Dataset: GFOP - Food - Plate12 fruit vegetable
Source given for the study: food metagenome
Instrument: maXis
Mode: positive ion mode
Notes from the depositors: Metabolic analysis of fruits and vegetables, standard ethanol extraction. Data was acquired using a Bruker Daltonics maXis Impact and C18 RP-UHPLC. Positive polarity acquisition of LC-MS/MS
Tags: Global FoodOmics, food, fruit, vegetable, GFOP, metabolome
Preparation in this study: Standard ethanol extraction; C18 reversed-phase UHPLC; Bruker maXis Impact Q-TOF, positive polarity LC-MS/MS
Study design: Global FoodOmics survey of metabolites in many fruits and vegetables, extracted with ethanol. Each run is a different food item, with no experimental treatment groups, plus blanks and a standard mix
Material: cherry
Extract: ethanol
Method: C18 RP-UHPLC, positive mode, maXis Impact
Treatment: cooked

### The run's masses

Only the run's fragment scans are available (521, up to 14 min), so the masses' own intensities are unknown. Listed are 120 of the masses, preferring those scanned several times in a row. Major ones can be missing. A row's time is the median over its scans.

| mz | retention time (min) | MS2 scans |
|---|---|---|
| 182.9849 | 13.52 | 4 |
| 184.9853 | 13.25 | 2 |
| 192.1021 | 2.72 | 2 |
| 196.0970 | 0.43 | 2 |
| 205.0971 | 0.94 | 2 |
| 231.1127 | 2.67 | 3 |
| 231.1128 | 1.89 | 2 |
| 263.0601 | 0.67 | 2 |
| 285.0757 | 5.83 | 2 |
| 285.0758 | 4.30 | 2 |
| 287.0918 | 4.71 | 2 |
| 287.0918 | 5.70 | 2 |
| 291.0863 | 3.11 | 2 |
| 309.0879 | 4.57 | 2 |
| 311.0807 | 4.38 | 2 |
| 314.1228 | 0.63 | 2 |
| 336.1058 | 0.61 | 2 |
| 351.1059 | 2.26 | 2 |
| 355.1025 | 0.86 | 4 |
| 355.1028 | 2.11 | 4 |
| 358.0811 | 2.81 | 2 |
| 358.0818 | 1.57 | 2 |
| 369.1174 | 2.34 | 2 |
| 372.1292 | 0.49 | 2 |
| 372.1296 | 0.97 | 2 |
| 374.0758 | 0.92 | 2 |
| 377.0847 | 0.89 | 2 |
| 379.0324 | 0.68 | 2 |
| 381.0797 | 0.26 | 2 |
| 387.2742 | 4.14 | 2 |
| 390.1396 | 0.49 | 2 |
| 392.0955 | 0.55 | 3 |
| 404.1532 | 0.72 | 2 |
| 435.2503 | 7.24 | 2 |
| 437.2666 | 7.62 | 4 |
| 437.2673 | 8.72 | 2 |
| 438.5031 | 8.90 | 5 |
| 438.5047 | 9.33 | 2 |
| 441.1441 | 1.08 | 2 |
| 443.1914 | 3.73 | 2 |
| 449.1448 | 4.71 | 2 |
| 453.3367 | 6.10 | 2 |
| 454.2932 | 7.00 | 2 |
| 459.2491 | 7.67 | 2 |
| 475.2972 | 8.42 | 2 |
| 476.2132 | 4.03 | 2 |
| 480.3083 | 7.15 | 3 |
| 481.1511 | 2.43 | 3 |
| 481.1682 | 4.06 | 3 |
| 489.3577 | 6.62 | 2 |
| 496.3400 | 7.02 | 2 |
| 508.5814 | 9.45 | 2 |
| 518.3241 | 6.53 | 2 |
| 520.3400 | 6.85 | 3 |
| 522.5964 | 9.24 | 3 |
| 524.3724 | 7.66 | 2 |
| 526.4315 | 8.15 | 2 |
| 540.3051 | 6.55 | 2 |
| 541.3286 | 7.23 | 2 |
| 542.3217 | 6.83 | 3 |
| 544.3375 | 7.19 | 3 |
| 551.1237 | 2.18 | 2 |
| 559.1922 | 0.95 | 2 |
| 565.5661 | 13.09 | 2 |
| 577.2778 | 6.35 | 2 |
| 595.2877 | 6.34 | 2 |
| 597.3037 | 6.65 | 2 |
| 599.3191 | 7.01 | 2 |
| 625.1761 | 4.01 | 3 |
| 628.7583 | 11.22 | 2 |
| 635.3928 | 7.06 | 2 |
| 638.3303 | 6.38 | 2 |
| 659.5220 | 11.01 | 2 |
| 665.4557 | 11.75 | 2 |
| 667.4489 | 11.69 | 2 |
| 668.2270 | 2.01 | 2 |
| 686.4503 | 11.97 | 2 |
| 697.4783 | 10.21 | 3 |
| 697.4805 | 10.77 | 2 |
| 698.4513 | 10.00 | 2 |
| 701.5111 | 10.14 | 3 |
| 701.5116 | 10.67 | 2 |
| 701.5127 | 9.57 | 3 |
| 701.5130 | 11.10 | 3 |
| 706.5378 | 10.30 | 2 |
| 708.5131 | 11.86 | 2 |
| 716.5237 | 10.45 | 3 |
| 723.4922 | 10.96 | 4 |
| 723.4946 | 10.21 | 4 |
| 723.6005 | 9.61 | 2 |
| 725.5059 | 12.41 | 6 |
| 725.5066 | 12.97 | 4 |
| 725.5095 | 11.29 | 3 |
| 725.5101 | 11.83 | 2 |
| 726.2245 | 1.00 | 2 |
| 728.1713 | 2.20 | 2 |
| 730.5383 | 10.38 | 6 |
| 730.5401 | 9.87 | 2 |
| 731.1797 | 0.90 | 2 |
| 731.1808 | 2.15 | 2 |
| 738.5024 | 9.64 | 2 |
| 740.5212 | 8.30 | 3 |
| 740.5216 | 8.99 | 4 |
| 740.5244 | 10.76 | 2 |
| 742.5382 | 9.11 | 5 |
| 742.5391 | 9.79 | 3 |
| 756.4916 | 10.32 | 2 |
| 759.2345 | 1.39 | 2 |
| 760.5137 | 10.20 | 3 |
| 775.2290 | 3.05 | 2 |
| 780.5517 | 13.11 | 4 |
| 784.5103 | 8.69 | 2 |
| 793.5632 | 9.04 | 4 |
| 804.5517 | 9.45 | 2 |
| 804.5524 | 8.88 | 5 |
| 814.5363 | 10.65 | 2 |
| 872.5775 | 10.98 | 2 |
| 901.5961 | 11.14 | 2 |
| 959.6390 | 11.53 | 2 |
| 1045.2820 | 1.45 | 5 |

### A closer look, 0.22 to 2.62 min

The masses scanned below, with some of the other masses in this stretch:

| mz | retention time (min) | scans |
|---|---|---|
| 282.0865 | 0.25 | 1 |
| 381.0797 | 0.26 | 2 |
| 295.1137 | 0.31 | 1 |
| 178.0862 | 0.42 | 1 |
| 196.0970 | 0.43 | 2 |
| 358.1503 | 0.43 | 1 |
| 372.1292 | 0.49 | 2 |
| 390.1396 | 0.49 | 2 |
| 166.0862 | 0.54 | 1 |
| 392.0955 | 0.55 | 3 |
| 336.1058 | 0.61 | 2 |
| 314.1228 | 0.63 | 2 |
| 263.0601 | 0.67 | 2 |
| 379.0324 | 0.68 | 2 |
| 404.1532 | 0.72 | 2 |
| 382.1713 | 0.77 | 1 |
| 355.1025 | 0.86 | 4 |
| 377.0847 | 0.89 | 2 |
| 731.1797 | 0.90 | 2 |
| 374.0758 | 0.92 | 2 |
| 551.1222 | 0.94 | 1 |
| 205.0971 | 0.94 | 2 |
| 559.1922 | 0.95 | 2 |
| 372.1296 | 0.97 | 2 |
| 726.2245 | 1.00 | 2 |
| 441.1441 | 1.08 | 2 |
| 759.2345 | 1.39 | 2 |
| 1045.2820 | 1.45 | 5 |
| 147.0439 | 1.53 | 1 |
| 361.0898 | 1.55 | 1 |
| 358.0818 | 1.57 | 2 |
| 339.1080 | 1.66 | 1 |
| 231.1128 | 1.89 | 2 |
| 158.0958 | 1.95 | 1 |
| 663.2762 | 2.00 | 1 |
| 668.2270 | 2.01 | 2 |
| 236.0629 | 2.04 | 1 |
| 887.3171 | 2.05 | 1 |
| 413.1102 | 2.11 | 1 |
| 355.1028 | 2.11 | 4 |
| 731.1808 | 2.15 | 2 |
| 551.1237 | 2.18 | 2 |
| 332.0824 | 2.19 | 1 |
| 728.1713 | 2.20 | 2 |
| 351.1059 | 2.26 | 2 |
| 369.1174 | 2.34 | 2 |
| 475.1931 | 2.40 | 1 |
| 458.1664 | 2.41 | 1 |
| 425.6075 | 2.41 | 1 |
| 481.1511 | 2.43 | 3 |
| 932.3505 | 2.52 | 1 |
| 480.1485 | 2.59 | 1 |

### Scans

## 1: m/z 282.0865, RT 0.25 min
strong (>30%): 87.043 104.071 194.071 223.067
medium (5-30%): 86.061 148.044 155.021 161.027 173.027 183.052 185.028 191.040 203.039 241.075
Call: Fragments with one fitting formula: 104.071 C4H10NO2+, 86.061 C4H8NO+.

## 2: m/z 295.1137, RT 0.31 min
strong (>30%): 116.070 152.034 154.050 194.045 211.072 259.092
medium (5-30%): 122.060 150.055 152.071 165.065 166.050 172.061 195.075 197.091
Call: C10H19N2O8+; most likely C10H18N2O8 as [M+H]+. No structure assigned. Confidence 0.99.
Ranked candidates for C10H18N2O8 [M+H]+: NC(=O)CC(NC(C=O)C(O)C(O)C(O)CO)C(=O)O (in silico), p=0.15; Fructose-asparagine, NC(=O)CC(NCC(=O)C(O)C(O)C(O)CO)C(=O)O, p=0.12; NC(=O)CC(NCC1(O)OCC(O)C(O)C1O)C(=O)O, p=0.05; none of these, p=0.68
Peak assignments: 259.092 C10H15N2O6+ loss of 2 H2O; 211.072 C9H11N2O4+; 197.091 C9H13N2O3+; 195.075 C9H11N2O3+; 194.045 C9H8NO4+; 172.061 C7H10NO4+ loss of C3H9NO4; 166.050 C8H8NO3+; 165.065 C8H9N2O2+; 154.050 C7H8NO3+; 152.071 C8H10NO2+; 152.034 C7H6NO3+; 150.055 C8H8NO2+; 122.060 C7H8NO+; 116.070 C5H10NO2+ loss of C5H9NO6

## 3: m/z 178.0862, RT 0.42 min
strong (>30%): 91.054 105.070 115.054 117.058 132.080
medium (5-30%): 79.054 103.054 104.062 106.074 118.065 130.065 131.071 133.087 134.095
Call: Ion formula C10H12NO2+; adduct and structure open. Confidence 1.00.
Peak assignments: 134.095 C9H12N+ loss of CO2; 132.080 C9H10N+ loss of CH2O2; 130.065 C9H8N+ loss of CH4O2; 118.065 C8H8N+ loss of C2H4O2; 117.058 C8H7N+•; 115.054 C9H7+ loss of CH5NO2; 105.070 C8H9+ loss of C2H3NO2; 104.062 C8H8+•; 103.054 C8H7+ loss of C2H5NO2; 91.054 C7H7+ loss of C3H5NO2; 79.054 C6H7+ loss of C4H5NO2

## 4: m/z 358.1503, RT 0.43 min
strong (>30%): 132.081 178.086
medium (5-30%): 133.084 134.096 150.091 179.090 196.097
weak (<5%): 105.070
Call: C16H24NO8+; most likely C16H23NO8 as [M+H]+. No structure assigned. Confidence 0.97. Class: Carboxylic acids and derivatives.
Peak assignments: 196.097 C10H14NO3+ loss of C6H10O5; 178.086 C10H12NO2+ loss of C6H12O6; 150.091 C9H12NO+; 134.096 C9H12N+; 132.081 C9H10N+

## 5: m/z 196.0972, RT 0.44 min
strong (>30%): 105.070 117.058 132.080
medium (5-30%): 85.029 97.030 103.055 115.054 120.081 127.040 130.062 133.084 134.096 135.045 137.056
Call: C10H14NO3+; most likely C10H13NO3 as [M+H]+. No structure assigned. Confidence 0.98. Class: Carboxylic acids and derivatives.
Ranked candidates for C10H13NO3 [M+H]+: 2-amino-3-[3-(hydroxymethyl)phenyl]propanoic acid, NC(Cc1cccc(CO)c1)C(=O)O, p=0.38; 2-[(2-hydroxy-2-phenylethyl)amino]acetic acid, O=C(O)CNCC(O)c1ccccc1, p=0.03; none of these, p=0.59
Peak assignments: 134.096 C9H12N+ loss of CH2O3; 132.080 C9H10N+ loss of CH2O2 + H2O; 127.040 C6H7O3+ loss of C4H7N; 120.081 C8H10N+ loss of C2H4O3; 115.054 C9H7+; 105.070 C8H9+ loss of C2H5NO3; 103.055 C8H7+ loss of C2H7NO3; 85.029 C4H5O2+ loss of C6H9NO

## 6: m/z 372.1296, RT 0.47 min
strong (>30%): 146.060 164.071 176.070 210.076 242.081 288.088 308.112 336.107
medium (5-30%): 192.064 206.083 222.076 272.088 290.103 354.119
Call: C16H22NO9+; most likely C16H21NO9 as [M+H]+. No structure assigned. Confidence 0.98. Class: Carboxylic acids and derivatives.
Peak assignments: 354.119 C16H20NO8+ loss of H2O; 336.107 C16H18NO7+ loss of 2 H2O; 308.112 C15H18NO6+ loss of CH2O2 + H2O; 290.103 C15H16NO5+; 288.088 C15H14NO5+; 272.088 C12H16O7+•; 242.081 C14H12NO3+; 222.076 C11H12NO4+ loss of C5H10O5; 210.076 C10H12NO4+ loss of C6H10O5; 176.070 C10H10NO2+ loss of C6H12O7; 164.071 C9H10NO2+; 146.060 C9H8NO+

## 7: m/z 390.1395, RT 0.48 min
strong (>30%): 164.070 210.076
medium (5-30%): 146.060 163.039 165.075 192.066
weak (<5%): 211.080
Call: Ion formula C16H24NO10+; adduct and structure open. Confidence 0.99.
Peak assignments: 210.076 C10H12NO4+ loss of C6H12O6; 192.066 C10H10NO3+ loss of C6H14O7; 164.070 C9H10NO2+; 163.039 C9H7O3+; 146.060 C9H8NO+

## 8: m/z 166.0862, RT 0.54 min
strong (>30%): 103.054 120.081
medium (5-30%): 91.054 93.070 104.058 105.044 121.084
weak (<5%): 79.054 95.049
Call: [M+H]+ of Phenylalanine (C9H11NO2); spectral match. NC(Cc1ccccc1)C(=O)O.
Peak assignments: 120.081 C8H10N+ phenylalanine immonium; 103.054 C8H7+ loss of CH5NO2; 95.049 C6H7O+ loss of C3H5NO; 93.070 C7H9+ loss of C2H3NO2; 91.054 C7H7+ benzyl/tropylium; 79.054 C6H7+ loss of C3H5NO2

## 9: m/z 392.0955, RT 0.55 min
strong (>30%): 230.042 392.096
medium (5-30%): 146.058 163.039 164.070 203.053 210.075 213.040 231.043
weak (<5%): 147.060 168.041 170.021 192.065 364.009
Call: C16H19NNaO9+; most likely C16H19NO9 as [M+Na]+. No structure assigned. Confidence 0.93.
Ranked candidates for C16H19NO9 [M+Na]+: O=C(O)CC1(OC2OC(CO)C(O)C(O)C2O)C(=O)Nc2ccccc21, p=0.15; none of these, p=0.85
Peak assignments: 392.096 C16H19NNaO9+ precursor; 230.042 C10H9NNaO4+ loss of C6H10O5; 210.075 C8H13NNaO4+ loss of C8H6O5; 203.053 C6H12NaO6+ loss of C10H7NO3; 170.021 C8H5NNaO2+; 164.070 C9H10NO2+; 163.039 C9H7O3+; 146.058 C7H9NNaO+

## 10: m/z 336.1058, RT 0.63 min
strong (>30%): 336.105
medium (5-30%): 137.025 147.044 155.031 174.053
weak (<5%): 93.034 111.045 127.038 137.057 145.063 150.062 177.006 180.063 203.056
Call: C14H19NNaO7+; most likely C14H19NO7 as [M+Na]+. No structure assigned. Another ion of the same compound would help confirm this. Confidence 0.91.
Peak assignments: 336.105 C14H19NNaO7+ precursor; 180.063 C7H11NNaO3+ loss of C7H8O4; 174.053 C8H9NNaO2+ loss of C6H10O5; 155.031 C5H8NaO4+ loss of C9H11NO3; 147.044 C9H7O2+ loss of C5H12NNaO5; 145.063 C8H10NaO+ loss of C6H9NO6; 137.057 C6H10NaO2+ loss of C8H9NO5; 127.038 C6H7O3+

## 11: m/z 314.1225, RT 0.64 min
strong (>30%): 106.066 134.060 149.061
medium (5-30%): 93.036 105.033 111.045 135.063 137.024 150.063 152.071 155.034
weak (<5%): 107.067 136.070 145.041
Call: Comes out with scan 10, and together they fit one molecule, C14H19NO7, as [M+Na]+ there and [M+H]+ here. Without that clue: Neutral losses: C6H12O6 to 134.060. Fragments with one fitting formula: 155.034 C7H7O4+, 152.071 C8H10NO2+, 111.045 C6H7O2+, 106.066 C7H8N+.

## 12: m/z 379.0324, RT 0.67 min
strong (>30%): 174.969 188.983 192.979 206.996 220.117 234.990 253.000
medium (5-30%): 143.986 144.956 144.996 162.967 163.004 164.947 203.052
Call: Likely inorganic or metal-containing ion. Confidence 0.80.

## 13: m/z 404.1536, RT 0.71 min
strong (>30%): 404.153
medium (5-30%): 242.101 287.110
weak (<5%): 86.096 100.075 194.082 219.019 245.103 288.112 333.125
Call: C15H27NNaO10+; most likely C15H27NO10 as [M+Na]+. No structure assigned. This scan alone may not settle the call. Confidence 0.87.
Ranked candidates for C15H27NO10 [M+Na]+: CC(C)(COC1OC(CO)C(O)C(O)C1O)C(O)C(=O)NCCC(=O)O, p=0.15; none of these, p=0.85
Peak assignments: 404.153 C15H27NNaO10+ precursor; 287.110 C11H20NaO7+ loss of C4H7NO3; 245.103 C14H15NO3+•; 242.101 C11H16NO5+; 100.075 C5H10NO+; 86.096 C5H12N+

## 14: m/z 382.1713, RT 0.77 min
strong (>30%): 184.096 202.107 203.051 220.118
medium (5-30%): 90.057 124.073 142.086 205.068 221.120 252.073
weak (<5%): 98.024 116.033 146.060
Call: Appears at about the same time as scan 13, and the two masses fit one molecule, C15H27NO10, as [M+Na]+ there and [M+H]+ here. Tentatively CC(C)(COC1OC(CO)C(O)C(O)C1O)C(O)C(=O)NCCC(=O)O or a related isomer (C15H27NO10, [M+H]+). Confidence 0.56. Class: Fatty Acyls.
Ranked candidates for C15H27NO10 [M+H]+: CC(C)(COC1OC(CO)C(O)C(O)C1O)C(O)C(=O)NCCC(=O)O, p=0.24; none of these, p=0.76
Peak assignments: 220.118 C9H18NO5+ loss of C6H10O5; 202.107 C9H16NO4+ loss of C6H12O6; 184.096 C9H14NO3+ loss of C6H14O7; 142.086 C7H12NO2+; 116.033 C4H6NO3+; 98.024 C4H4NO2+

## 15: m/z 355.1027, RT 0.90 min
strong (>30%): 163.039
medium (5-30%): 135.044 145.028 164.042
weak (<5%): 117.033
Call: Putatively Chlorogenic Acid (C16H18O9, [M+H]+): O=C(C=Cc1ccc(O)c(O)c1)OC1CC(O)(C(=O)O)CC(O)C1O The spectrum does not separate it from Cryptochlorogenic acid (O=C(C=Cc1ccc(O)c(O)c1)OC1C(O)CC(O)(C(=O)O)CC1O).
Peak assignments: 163.039 C9H7O3+ loss of C7H12O6; 145.028 C9H5O2+; 135.044 C8H7O2+; 117.033 C8H5O+

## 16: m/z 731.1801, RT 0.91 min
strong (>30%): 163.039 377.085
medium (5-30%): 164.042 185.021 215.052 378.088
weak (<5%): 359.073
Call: Elutes with scan 15, and the two masses fit one molecule, C16H18O9, as [M+H]+ there and [2M+Na]+ here. The ion is then C32H36NaO18+.
Peak assignments: 359.073 C16H16NaO8+; 215.052 C7H12NaO6+; 185.021 C9H6NaO3+; 163.039 C9H7O3+

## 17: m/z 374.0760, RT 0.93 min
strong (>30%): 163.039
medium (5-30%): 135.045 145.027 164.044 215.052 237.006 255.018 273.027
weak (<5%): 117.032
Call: Not annotated.

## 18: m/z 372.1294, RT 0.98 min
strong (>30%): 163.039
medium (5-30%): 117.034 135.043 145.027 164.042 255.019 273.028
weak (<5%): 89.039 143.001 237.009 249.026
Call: [M+NH4]+ of C16H18O9; probably Chlorogenic Acid, O=C(C=Cc1ccc(O)c(O)c1)OC1CC(O)(C(=O)O)CC(O)C1O or a near isomer. Another ion of the same compound would help confirm this. Confidence 0.79.
Peak assignments: 163.039 C9H7O3+; 117.034 C8H5O+

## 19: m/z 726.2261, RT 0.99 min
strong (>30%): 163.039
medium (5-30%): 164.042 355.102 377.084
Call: Comes out with scan 18, and the two masses fit one molecule, C16H18O9, as [M+NH4]+ there and [2M+NH4]+ here. Tentatively Chlorogenic Acid, O=C(C=Cc1ccc(O)c(O)c1)OC1CC(O)(C(=O)O)CC(O)C1O or a related isomer (C16H18O9, [2M+NH4]+). Another ion of the same compound would help confirm this. Confidence 0.63.
Peak assignments: 355.102 C16H19O9+; 163.039 C9H7O3+

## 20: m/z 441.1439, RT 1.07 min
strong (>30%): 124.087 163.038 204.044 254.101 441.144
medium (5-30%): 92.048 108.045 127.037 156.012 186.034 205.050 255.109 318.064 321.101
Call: Likely Cc1cc(C)nc(NS(=O)(=O)c2ccc(NC3OC(CO)C(O)C(O)C3O)cc2)n1 (C18H24N4O7S, [M+H]+). Confidence 0.74. Class: Benzene and substituted derivatives.
Ranked candidates for C18H24N4O7S [M+H]+: Cc1cc(C)nc(NS(=O)(=O)c2ccc(NC3OC(CO)C(O)C(O)C3O)cc2)n1, p=0.74; none of these, p=0.26
Peak assignments: 441.144 C18H25N4O7S+ precursor; 318.064 C12H16NO7S+ loss of C6H9N3; 255.109 C10H15N4O4+ loss of C8H10O3S; 254.101 C12H16NO5+ loss of C6H9N3O2S; 163.038 C9H7O3+; 156.012 C6H6NO2S+; 127.037 C4H5N3O2+•; 124.087 C6H10N3+; 108.045 C6H6NO+

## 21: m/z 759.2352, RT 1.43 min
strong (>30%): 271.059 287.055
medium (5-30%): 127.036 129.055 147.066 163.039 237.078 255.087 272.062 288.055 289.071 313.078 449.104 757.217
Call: Ion formula probably C33H43O20+. Confidence 0.70.
Ranked candidates for C33H42O20 [M+H]+: CC1OC(OCC(O)C(O)C(O)C(O)C(O)Oc2c(-c3ccc(O)cc3)oc3cc(OC4OC(C)C(O)C(O)C4O)cc(O)c3c2=O)C(O)C(O)C1O, p=0.18; CC1OC(OCC2OC(Oc3cc(O)c4c(c3)OC(O)(c3ccc(O)c(O)c3)CC4=O)C(OC3OC(C)C(O)C(O)C3O)C(O)C2O)C(O)C(O)C1O (in silico), p=0.07; CC1OC(OCC2OC(OC3=C(c4ccc(O)c(O)c4)Oc4cc(O)cc(O)c4C3O)C(OC3OC(C)C(O)C(O)C3O)C(O)C2O)C(O)C(O)C1O, p=0.06; none of these, p=0.69
Peak assignments: 313.078 C10H17O11+; 289.071 C15H13O6+; 287.055 C15H11O6+; 271.059 C15H11O5+; 255.087 C12H15O6+; 163.039 C9H7O3+; 147.066 C6H11O4+; 129.055 C6H9O3+

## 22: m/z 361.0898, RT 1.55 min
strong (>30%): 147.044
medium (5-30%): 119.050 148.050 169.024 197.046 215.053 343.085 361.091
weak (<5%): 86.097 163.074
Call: Ion formula probably C16H18NaO8+. The call may need more than this one scan. Confidence 0.60.
Ranked candidates for C16H18O8 [M+Na]+: O=C(C=Cc1ccc(O)cc1)OC1CC(O)(C(=O)O)CC(O)C1O, p=0.13; 4-P-Coumaroylquinic acid, O=C(C=Cc1ccc(O)cc1)OC1C(O)CC(O)(C(=O)O)CC1O, p=0.07; O=C(C=Cc1ccc(O)cc1)OC(=O)C1(O)CC(O)C(O)C(O)C1, p=0.03; none of these, p=0.77
Peak assignments: 361.091 C16H18NaO8+ precursor; 215.053 C7H12NaO6+ loss of C9H6O2; 163.074 C10H11O2+ loss of C6H7NaO6; 147.044 C9H7O2+

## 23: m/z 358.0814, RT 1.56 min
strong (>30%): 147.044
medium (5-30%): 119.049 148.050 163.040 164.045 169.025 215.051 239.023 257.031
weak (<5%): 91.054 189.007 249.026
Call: No annotation.

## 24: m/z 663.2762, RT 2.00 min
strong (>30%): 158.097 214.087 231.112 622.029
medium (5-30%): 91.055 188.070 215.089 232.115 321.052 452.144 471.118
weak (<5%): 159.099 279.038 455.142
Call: Fragments with one fitting formula: 158.097 C11H12N+, 91.055 C7H7+.

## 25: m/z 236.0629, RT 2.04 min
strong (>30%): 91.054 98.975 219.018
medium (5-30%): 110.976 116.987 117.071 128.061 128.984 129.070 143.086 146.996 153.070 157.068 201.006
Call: Unassigned.

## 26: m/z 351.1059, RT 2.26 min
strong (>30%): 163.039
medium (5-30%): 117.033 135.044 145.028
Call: Ion formula probably C17H19O8+. Another ion of the same compound would help confirm this. Confidence 0.60.
Peak assignments: 163.039 C9H7O3+ loss of C8H12O5; 145.028 C9H5O2+; 135.044 C8H7O2+; 117.033 C8H5O+

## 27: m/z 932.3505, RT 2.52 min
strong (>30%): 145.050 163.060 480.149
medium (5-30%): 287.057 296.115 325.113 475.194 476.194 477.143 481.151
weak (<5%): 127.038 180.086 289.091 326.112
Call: [2M+NH4]+ of C20H27NO11; probably amygdalin, N#CC(OC1OC(COC2OC(CO)C(O)C(O)C2O)C(O)C(O)C1O)c1ccccc1 or a near isomer. Another ion of the same compound would help confirm this. Confidence 0.74.
Peak assignments: 326.112 C17H16N3O4+; 325.113 C12H21O10+; 289.091 C12H17O8+; 180.086 C6H14NO5+; 163.060 C6H11O5+; 145.050 C6H9O4+

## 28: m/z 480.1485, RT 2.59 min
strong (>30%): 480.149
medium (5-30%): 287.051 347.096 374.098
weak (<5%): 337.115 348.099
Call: Elutes with scan 27, and the two masses fit one molecule, C20H27NO11, as [2M+NH4]+ there and [M+Na]+ here. [M+Na]+ of C20H27NO11; probably amygdalin, N#CC(OC1OC(COC2OC(CO)C(O)C(O)C2O)C(O)C(O)C1O)c1ccccc1 or a near isomer. Confidence 0.81.
Ranked candidates for C20H27NO11 [M+Na]+: amygdalin, N#CC(OC1OC(COC2OC(CO)C(O)C(O)C2O)C(O)C(O)C1O)c1ccccc1, p=0.38; none of these, p=0.62
Peak assignments: 480.149 C20H27NNaO11+ precursor; 337.115 C16H19NO7+•; 287.051 C13H12NaO6+ loss of C7H15NO5

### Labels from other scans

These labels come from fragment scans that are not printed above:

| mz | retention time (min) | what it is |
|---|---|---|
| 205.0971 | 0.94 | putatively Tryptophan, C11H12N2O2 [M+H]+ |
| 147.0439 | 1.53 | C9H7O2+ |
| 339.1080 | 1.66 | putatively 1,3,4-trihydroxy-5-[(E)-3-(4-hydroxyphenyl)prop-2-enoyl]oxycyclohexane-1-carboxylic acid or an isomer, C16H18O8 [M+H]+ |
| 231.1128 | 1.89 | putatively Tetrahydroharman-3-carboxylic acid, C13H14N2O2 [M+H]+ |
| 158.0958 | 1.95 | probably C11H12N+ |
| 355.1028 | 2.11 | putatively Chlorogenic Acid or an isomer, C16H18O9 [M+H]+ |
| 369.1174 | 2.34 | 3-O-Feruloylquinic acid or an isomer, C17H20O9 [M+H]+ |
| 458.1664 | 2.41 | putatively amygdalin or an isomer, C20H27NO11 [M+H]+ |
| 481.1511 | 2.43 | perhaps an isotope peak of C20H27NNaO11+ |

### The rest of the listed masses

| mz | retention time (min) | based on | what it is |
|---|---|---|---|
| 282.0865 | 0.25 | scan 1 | unassigned |
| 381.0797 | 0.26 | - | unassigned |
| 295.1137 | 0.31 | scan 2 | probably C10H18N2O8 [M+H]+ |
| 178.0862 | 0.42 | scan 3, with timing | probably [M+H-H2O]+ of the molecule that gives 196.0970 (C10H13NO3) |
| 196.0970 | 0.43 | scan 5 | probably C10H13NO3 [M+H]+ |
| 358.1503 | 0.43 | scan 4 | probably C16H23NO8 [M+H]+ |
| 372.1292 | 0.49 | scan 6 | probably C16H21NO9 [M+H]+ |
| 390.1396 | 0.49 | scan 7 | C16H24NO10+ |
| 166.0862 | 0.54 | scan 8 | putatively Phenylalanine, C9H11NO2 [M+H]+ |
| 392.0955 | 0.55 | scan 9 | probably C16H19NO9 [M+Na]+ |
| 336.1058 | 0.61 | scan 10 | probably C14H19NO7 [M+Na]+ |
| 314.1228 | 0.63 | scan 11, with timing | probably [M+H]+ of the molecule that gives 336.1058 (C14H19NO7) |
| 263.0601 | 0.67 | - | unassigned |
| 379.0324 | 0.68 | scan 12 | probably an inorganic or metal-containing ion |
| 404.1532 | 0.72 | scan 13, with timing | probably [M+Na]+ of the molecule that gives 382.1713 (C15H27NO10) |
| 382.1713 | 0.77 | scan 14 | tentatively CC(C)(COC1OC(CO)C(O)C(O)C1O)C(O)C(=O)NCCC(=O)O or an isomer, C15H27NO10 [M+H]+ |
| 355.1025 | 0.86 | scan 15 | putatively Chlorogenic Acid or an isomer, C16H18O9 [M+H]+ |
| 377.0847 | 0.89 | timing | probably [M+Na]+ of the molecule that gives 355.1025 (putatively Chlorogenic Acid or an isomer) |
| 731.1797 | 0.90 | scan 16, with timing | probably [2M+Na]+ of the molecule that gives 355.1025 (putatively Chlorogenic Acid or an isomer) |
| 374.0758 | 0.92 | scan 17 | unassigned |
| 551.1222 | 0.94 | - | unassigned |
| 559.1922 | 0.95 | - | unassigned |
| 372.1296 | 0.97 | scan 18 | likely Chlorogenic Acid or an isomer, C16H18O9 [M+NH4]+ |
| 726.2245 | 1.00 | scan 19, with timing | probably [2M+NH4]+ of the molecule that gives 372.1296 (likely Chlorogenic Acid or an isomer) |
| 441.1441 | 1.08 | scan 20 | likely Cc1cc(C)nc(NS(=O)(=O)c2ccc(NC3OC(CO)C(O)C(O)C3O)cc2)n1, C18H24N4O7S [M+H]+ |
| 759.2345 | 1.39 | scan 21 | tentatively C33H43O20+ |
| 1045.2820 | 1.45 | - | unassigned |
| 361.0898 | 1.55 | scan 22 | tentatively C16H18NaO8+ |
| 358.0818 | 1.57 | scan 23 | unassigned |
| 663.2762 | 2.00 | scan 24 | unassigned |
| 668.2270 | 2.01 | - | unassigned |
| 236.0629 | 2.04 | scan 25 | unassigned |
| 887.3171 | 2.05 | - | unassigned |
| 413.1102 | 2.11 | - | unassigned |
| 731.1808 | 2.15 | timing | probably [2M+Na]+ of the molecule that gives 355.1028 (putatively Chlorogenic Acid or an isomer) |
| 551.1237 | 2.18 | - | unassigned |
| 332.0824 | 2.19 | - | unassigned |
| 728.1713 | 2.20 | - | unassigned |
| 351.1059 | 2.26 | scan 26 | tentatively C17H19O8+ |
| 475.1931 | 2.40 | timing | probably [M+NH4]+ of the molecule that gives 458.1664 (putatively amygdalin or an isomer) |
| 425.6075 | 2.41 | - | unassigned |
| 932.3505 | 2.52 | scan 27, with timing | probably [2M+NH4]+ of the molecule that gives 480.1485 (likely amygdalin or an isomer) |
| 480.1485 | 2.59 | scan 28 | likely amygdalin or an isomer, C20H27NO11 [M+Na]+ |

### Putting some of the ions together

- At 0.43 min, 2 masses probably come from one molecule, C10H13NO3: 196.0970 [M+H]+ and 178.0862 [M+H-H2O]+.
- At 0.61 min, 2 masses probably come from one molecule, C14H19NO7: 336.1058 [M+Na]+ and 314.1228 [M+H]+.
- At 0.77 min, 2 masses probably come from one molecule, tentatively CC(C)(COC1OC(CO)C(O)C(O)C1O)C(O)C(=O)NCCC(=O)O or an isomer (C15H27NO10): 382.1713 [M+H]+ and 404.1532 [M+Na]+.
- At 0.86 min, 3 masses probably come from one molecule, putatively Chlorogenic Acid or an isomer (C16H18O9): 355.1025 [M+H]+, 377.0847 [M+Na]+ and 731.1797 [2M+Na]+.
- At 0.97 min, 2 masses probably come from one molecule, likely Chlorogenic Acid or an isomer (C16H18O9): 372.1296 [M+NH4]+ and 726.2245 [2M+NH4]+.
- At 2.11 min, 2 masses probably come from one molecule, putatively Chlorogenic Acid or an isomer (C16H18O9): 355.1028 [M+H]+ and 731.1808 [2M+Na]+.
- At 2.41 min, 2 masses probably come from one molecule, putatively amygdalin or an isomer (C20H27NO11): 458.1664 [M+H]+ and 475.1931 [M+NH4]+.
- At 2.59 min, 2 masses probably come from one molecule, likely amygdalin or an isomer (C20H27NO11): 480.1485 [M+Na]+ and 932.3505 [2M+NH4]+.